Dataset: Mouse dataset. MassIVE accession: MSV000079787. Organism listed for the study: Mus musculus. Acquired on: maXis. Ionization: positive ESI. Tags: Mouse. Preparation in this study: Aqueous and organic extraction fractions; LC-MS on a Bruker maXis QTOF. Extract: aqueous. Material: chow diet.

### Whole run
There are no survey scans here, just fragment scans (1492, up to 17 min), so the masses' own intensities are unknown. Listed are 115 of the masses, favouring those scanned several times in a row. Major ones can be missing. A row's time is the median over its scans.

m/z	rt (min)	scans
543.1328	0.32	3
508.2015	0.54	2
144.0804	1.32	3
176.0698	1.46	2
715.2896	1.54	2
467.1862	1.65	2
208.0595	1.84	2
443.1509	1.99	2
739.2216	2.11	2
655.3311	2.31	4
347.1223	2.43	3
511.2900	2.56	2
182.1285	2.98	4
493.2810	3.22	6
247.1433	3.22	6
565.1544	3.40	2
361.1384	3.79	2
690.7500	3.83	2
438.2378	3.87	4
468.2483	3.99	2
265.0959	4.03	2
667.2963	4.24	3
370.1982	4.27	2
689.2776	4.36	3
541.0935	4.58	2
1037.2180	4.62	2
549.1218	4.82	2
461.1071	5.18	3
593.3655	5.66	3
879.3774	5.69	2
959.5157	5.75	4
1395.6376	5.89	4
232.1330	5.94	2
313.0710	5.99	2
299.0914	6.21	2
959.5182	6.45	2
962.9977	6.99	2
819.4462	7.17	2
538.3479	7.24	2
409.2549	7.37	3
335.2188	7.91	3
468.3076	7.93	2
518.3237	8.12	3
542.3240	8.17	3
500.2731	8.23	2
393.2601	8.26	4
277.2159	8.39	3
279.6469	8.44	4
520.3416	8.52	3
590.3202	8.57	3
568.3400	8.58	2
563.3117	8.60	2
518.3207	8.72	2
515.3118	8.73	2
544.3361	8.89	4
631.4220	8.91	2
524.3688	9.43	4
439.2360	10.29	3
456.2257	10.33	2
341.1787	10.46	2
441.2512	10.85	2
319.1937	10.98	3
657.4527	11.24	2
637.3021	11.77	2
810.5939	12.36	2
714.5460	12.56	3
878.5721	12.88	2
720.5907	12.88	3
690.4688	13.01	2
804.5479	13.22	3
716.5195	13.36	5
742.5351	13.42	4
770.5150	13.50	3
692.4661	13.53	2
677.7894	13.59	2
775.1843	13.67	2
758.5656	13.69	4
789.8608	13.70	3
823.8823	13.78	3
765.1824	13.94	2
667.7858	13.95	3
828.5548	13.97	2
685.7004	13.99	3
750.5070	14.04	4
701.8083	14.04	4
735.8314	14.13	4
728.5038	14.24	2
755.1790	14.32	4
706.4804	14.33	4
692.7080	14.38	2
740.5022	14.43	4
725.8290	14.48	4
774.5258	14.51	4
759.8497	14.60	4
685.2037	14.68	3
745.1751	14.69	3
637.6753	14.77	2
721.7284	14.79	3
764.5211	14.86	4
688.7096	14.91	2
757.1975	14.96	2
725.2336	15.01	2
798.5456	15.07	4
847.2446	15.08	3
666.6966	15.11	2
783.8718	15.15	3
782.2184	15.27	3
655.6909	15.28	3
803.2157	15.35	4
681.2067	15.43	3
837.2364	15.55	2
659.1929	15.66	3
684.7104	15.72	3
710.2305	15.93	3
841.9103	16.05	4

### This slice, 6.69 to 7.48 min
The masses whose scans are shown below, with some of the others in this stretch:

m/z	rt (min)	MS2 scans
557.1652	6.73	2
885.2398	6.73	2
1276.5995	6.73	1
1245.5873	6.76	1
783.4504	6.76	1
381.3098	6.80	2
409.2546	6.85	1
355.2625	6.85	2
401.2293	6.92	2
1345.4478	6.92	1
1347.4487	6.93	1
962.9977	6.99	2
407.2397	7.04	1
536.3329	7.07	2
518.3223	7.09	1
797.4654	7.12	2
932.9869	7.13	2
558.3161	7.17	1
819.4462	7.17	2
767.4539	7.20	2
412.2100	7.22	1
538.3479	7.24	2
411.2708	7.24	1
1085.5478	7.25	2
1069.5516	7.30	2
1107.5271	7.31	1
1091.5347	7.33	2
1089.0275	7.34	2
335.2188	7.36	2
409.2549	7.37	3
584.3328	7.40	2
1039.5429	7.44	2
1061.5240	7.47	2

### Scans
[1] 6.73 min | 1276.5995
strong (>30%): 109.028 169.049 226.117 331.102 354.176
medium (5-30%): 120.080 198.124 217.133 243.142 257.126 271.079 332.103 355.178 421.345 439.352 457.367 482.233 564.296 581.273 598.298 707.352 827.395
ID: Small ions: 120.080 C8H10N+.

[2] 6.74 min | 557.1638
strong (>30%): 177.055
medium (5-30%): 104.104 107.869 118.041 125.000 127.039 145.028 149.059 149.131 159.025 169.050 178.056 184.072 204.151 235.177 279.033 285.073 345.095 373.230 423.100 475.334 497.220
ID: Best ion formula, uncertain: C26H30NaO12+. This scan alone may not settle the call. Estimated probability 0.70.

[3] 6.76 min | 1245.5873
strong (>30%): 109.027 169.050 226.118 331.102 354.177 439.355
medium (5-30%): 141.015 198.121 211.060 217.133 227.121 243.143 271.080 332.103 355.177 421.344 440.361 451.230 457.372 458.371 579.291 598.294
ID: Ion C60H93O27+, likely [M+H]+ of C60H92O27; structure open. Estimated probability 0.73.
Possible structures for C60H92O27 [M+H]+ (probability):
Soyasaponin Ah, CC(=O)OCC1OC(OC2C(O)COC(OC3C(O)C(C)(C)CC4C5=CCC6C7(C)CCC(OC8OC(C(=O)O)C(O)C(O)C8OC8OCC(O)C(O)C8O)C(C)(CO)C7CCC6(C)C5(C)CCC43C)C2O)C(OC(C)=O)C(OC(C)=O)C1OC(C)=O 0.13
none of these 0.87

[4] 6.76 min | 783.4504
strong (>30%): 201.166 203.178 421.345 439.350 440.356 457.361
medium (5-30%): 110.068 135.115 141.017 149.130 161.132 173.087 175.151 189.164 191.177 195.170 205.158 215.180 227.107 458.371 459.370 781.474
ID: Small ions: 161.132 C12H17+.

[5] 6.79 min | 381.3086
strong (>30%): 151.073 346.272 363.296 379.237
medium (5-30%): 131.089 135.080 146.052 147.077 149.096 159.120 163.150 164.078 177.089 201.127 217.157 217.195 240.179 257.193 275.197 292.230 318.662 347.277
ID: Neutral losses: H2O to 363.296, H2O + NH3 to 346.272.

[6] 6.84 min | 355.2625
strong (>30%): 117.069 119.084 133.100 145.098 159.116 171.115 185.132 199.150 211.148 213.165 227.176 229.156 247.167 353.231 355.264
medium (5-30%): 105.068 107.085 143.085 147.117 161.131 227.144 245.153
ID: The ion is C24H35O2+. Estimated probability 1.00. Likely class: Steroids and steroid derivatives.

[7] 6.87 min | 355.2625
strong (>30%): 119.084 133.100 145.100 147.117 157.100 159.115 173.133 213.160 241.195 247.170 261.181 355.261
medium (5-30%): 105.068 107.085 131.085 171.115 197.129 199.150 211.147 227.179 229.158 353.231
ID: The ion is C24H35O2+. Estimated probability 0.99.

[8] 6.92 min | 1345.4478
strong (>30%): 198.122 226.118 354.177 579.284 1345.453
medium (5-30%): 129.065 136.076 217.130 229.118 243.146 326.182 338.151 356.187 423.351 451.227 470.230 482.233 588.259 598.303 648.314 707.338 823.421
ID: Small ions: 136.076 C8H10NO+, 129.065 C5H9N2O2+.

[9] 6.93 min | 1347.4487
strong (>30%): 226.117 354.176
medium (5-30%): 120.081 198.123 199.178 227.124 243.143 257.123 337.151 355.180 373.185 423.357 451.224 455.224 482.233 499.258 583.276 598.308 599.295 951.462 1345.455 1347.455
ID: Small ions: 120.081 C8H10N+.

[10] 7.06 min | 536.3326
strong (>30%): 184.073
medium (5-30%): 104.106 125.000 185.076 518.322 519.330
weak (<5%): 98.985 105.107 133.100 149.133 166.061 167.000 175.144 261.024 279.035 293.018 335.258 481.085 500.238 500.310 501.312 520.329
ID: Neutral losses: H2O to 518.322. Ion C26H51NO8P+, likely [M+H]+ of C26H50NO8P; structure open. Estimated probability 0.77. Likely class: Glycerophospholipids.

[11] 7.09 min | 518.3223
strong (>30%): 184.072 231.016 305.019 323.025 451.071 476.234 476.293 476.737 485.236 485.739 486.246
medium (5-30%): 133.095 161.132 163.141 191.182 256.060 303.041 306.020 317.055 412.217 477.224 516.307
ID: Best ion formula, uncertain: C26H49NO7P+. Another ion of the same compound would help confirm this. Some main peaks are unassigned, so the spectrum may be mixed.

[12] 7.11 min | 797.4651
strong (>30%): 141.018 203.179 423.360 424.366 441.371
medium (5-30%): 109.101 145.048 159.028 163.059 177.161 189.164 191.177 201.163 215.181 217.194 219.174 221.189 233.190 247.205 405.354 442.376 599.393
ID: Tentatively Soyasaponin III, CC1(C)CC(O)C2(C)CCC3(C)C(=CCC4C5(C)CCC(OC6OC(C(=O)O)C(O)C(O)C6OC6OC(CO)C(O)C(O)C6O)C(C)(CO)C5CCC43C)C2C1 or a related isomer (C42H68O14, [M+H]+). Estimated probability 0.68.

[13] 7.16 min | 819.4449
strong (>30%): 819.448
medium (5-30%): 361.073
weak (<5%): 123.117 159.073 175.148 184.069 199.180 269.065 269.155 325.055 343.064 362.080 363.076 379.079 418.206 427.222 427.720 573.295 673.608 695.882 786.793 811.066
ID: Elutes with scan 12, and the two masses fit one molecule, C42H68O14, as [M+H]+ there and [M+Na]+ here. The ion is then C42H68NaO14+.
Possible structures for C42H68O14 [M+Na]+ (probability):
Soyasaponin III, CC1(C)CC(O)C2(C)CCC3(C)C(=CCC4C5(C)CCC(OC6OC(C(=O)O)C(O)C(O)C6OC6OC(CO)C(O)C(O)C6O)C(C)(CO)C5CCC43C)C2C1 0.32
none of these 0.68

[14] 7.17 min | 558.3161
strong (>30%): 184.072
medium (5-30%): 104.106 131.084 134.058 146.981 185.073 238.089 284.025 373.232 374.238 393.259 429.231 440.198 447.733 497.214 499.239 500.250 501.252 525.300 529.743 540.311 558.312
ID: Neutral losses: C3H9N to 499.239. Best ion formula, uncertain: C28H49NO8P+. This scan alone may not settle the call. Estimated probability 0.72.

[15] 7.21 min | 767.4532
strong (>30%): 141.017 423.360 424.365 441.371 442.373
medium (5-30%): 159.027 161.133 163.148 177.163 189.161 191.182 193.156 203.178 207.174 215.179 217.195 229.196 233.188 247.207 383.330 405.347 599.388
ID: Likely Soyasaponin IV, CC1(C)CC(O)C2(C)CCC3(C)C(=CCC4C5(C)CCC(OC6OC(C(=O)O)C(O)C(O)C6OC6OCC(O)C(O)C6O)C(C)(CO)C5CCC43C)C2C1 or a close isomer (C41H66O13, [M+H]+). Estimated probability 0.83.
Possible structures for C41H66O13 [M+H]+ (probability):
Soyasaponin IV, CC1(C)CC(O)C2(C)CCC3(C)C(=CCC4C5(C)CCC(OC6OC(C(=O)O)C(O)C(O)C6OC6OCC(O)C(O)C6O)C(C)(CO)C5CCC43C)C2C1 0.31
CC1(C)CC(O)C2(C)CCC3(C)C(=CCC4C5(C)CCC(OC6OC(C(=O)O)C(O)C(O)C6OC6OC(CO)C(O)C6O)C(C)(CO)C5CCC43C)C2C1 0.05
none of these 0.64

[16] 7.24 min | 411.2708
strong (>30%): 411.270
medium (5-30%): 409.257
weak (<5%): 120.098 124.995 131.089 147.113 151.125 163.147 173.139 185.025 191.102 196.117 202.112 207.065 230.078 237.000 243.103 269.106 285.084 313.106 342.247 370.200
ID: Small ions: 163.147 C12H19+.

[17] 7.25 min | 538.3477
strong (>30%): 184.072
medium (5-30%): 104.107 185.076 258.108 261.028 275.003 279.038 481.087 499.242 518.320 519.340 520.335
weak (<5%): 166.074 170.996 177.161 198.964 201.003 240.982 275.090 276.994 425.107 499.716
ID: Ion C26H53NO8P+, likely [M+H]+ of C26H52NO8P; structure open. Estimated probability 0.80. Likely class: Glycerophospholipids.

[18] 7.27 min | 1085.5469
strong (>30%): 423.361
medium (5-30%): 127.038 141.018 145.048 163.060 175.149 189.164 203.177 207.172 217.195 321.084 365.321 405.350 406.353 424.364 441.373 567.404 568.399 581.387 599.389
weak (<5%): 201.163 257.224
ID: Tentatively CC1=C(O)C(=O)CC(OC2CC(C)(C)CC3C4=CCC5C6(C)CCC(OC7OC(C(=O)O)C(O)C(O)C7OC7OC(CO)C(O)C(O)C7OC7OC(CO)C(O)C(O)C7O)C(C)(CO)C6CCC5(C)C4(C)CCC23C)O1 or a related isomer (C54H84O22, [M+H]+). Estimated probability 0.69.

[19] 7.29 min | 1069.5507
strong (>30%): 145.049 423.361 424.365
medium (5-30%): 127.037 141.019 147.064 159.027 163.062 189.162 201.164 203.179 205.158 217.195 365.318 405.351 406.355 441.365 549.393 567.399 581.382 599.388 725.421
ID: Likely Soyasaponin bg, CC1=C(O)C(=O)CC(OC2CC(C)(C)CC3C4=CCC5C6(C)CCC(OC7OC(C(=O)O)C(O)C(O)C7OC7OC(CO)C(O)C(O)C7OC7OC(C)C(O)C(O)C7O)C(C)(CO)C6CCC5(C)C4(C)CCC23C)O1 or a close isomer (C54H84O21, [M+H]+). Estimated probability 0.71.

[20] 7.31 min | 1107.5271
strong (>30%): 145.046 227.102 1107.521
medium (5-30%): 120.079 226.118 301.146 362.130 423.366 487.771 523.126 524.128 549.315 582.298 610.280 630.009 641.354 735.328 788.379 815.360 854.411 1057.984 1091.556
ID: Appears at about the same time as scan 18, and the two masses fit one molecule, C54H84O22, as [M+H]+ there and [M+Na]+ here. The ion is then C54H84NaO22+.

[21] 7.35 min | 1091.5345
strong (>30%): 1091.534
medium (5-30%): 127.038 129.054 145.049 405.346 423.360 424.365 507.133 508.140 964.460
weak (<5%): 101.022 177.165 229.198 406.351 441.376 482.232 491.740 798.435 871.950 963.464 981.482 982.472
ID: Elutes with scan 19, and the two masses fit one molecule, C54H84O21, as [M+H]+ there and [M+Na]+ here. Likely Soyasaponin bg, CC1=C(O)C(=O)CC(OC2CC(C)(C)CC3C4=CCC5C6(C)CCC(OC7OC(C(=O)O)C(O)C(O)C7OC7OC(CO)C(O)C(O)C7OC7OC(C)C(O)C(O)C7O)C(C)(CO)C6CCC5(C)C4(C)CCC23C)O1 or a close isomer (C54H84O21, [M+Na]+). Estimated probability 0.82.

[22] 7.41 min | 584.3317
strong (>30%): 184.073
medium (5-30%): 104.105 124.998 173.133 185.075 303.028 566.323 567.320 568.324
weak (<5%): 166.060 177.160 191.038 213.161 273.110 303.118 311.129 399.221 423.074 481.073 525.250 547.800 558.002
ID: Neutral losses: H2O to 566.323. Tentatively the lipid PC 22:5 (C30H50NO8P, [M+H]+). Estimated probability 0.58.

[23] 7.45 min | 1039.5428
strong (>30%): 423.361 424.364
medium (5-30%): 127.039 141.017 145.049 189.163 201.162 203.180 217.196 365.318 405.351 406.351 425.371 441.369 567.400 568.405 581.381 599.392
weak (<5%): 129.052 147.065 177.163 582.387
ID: Likely 3-Rha(1-2)Ara(1-2)GluA-22-DDMP Soyasaponenol B (NMR), CC1=C(O)C(=O)CC(OC2CC(C)(C)CC3C4=CCC5C6(C)CCC(OC7OC(C(=O)O)C(O)C(O)C7OC7OCC(O)C(O)C7OC7OC(C)C(O)C(O)C7O)C(C)(CO)C6CCC5(C)C4(C)CCC23C)O1 or a close isomer (C53H82O20, [M+H]+). Estimated probability 0.80.

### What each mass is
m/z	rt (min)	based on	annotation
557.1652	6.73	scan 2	tentatively C26H30NaO12+
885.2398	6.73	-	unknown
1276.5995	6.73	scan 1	unknown
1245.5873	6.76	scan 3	probably C60H92O27 [M+H]+
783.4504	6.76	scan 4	unknown
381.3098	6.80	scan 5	unknown
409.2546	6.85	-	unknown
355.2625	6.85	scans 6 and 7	C24H35O2+
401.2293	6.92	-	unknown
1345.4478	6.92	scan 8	unknown
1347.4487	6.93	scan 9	unknown
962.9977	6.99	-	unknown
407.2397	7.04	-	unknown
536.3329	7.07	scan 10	probably C26H50NO8P [M+H]+
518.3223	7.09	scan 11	tentatively C26H49NO7P+ (the spectrum may be mixed)
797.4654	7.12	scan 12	tentatively Soyasaponin III or an isomer, C42H68O14 [M+H]+
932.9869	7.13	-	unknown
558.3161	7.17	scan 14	tentatively C28H49NO8P+
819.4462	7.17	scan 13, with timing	probably [M+Na]+ of the molecule that gives 797.4654 (tentatively Soyasaponin III or an isomer)
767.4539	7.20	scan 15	likely Soyasaponin IV or an isomer, C41H66O13 [M+H]+
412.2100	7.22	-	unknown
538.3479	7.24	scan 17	probably C26H52NO8P [M+H]+
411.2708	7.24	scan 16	unknown
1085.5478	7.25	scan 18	tentatively CC1=C(O)C(=O)CC(OC2CC(C)(C)CC3C4=CCC5C6(C)CCC(OC7OC(C(=O)O)C(O)C(O)C7OC7OC(CO)C(O)C(O)C7OC7OC(CO)C(O)C(O)C7O)C(C)(CO)C6CCC5(C)C4(C)CCC23C)O1 or an isomer, C54H84O22 [M+H]+
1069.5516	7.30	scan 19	likely Soyasaponin bg or an isomer, C54H84O21 [M+H]+
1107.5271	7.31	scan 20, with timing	probably [M+Na]+ of the molecule that gives 1085.5478 (C54H84O22)
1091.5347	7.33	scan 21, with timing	probably [M+Na]+ of the molecule that gives 1069.5516 (likely Soyasaponin bg or an isomer)
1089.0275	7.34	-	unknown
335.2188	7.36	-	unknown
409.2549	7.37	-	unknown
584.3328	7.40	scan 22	tentatively PC 22:5, C30H50NO8P [M+H]+
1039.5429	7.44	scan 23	likely 3-Rha(1-2)Ara(1-2)GluA-22-DDMP Soyasaponenol B (NMR) or an isomer, C53H82O20 [M+H]+
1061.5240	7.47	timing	probably [M+Na]+ of the molecule that gives 1039.5429 (C53H82O20)

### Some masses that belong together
- At 7.12 min, 2 masses probably come from one molecule, tentatively Soyasaponin III or an isomer (C42H68O14): 797.4654 [M+H]+ and 819.4462 [M+Na]+.
- At 7.25 min, 2 masses probably come from one molecule, tentatively CC1=C(O)C(=O)CC(OC2CC(C)(C)CC3C4=CCC5C6(C)CCC(OC7OC(C(=O)O)C(O)C(O)C7OC7OC(CO)C(O)C(O)C7OC7OC(CO)C(O)C(O)C7O)C(C)(CO)C6CCC5(C)C4(C)CCC23C)O1 or an isomer (C54H84O22): 1085.5478 [M+H]+ and 1107.5271 [M+Na]+.
- At 7.30 min, 2 masses probably come from one molecule, likely Soyasaponin bg or an isomer (C54H84O21): 1069.5516 [M+H]+ and 1091.5347 [M+Na]+.
- At 7.44 min, 2 masses probably come from one molecule, likely 3-Rha(1-2)Ara(1-2)GluA-22-DDMP Soyasaponenol B (NMR) or an isomer (C53H82O20): 1039.5429 [M+H]+ and 1061.5240 [M+Na]+.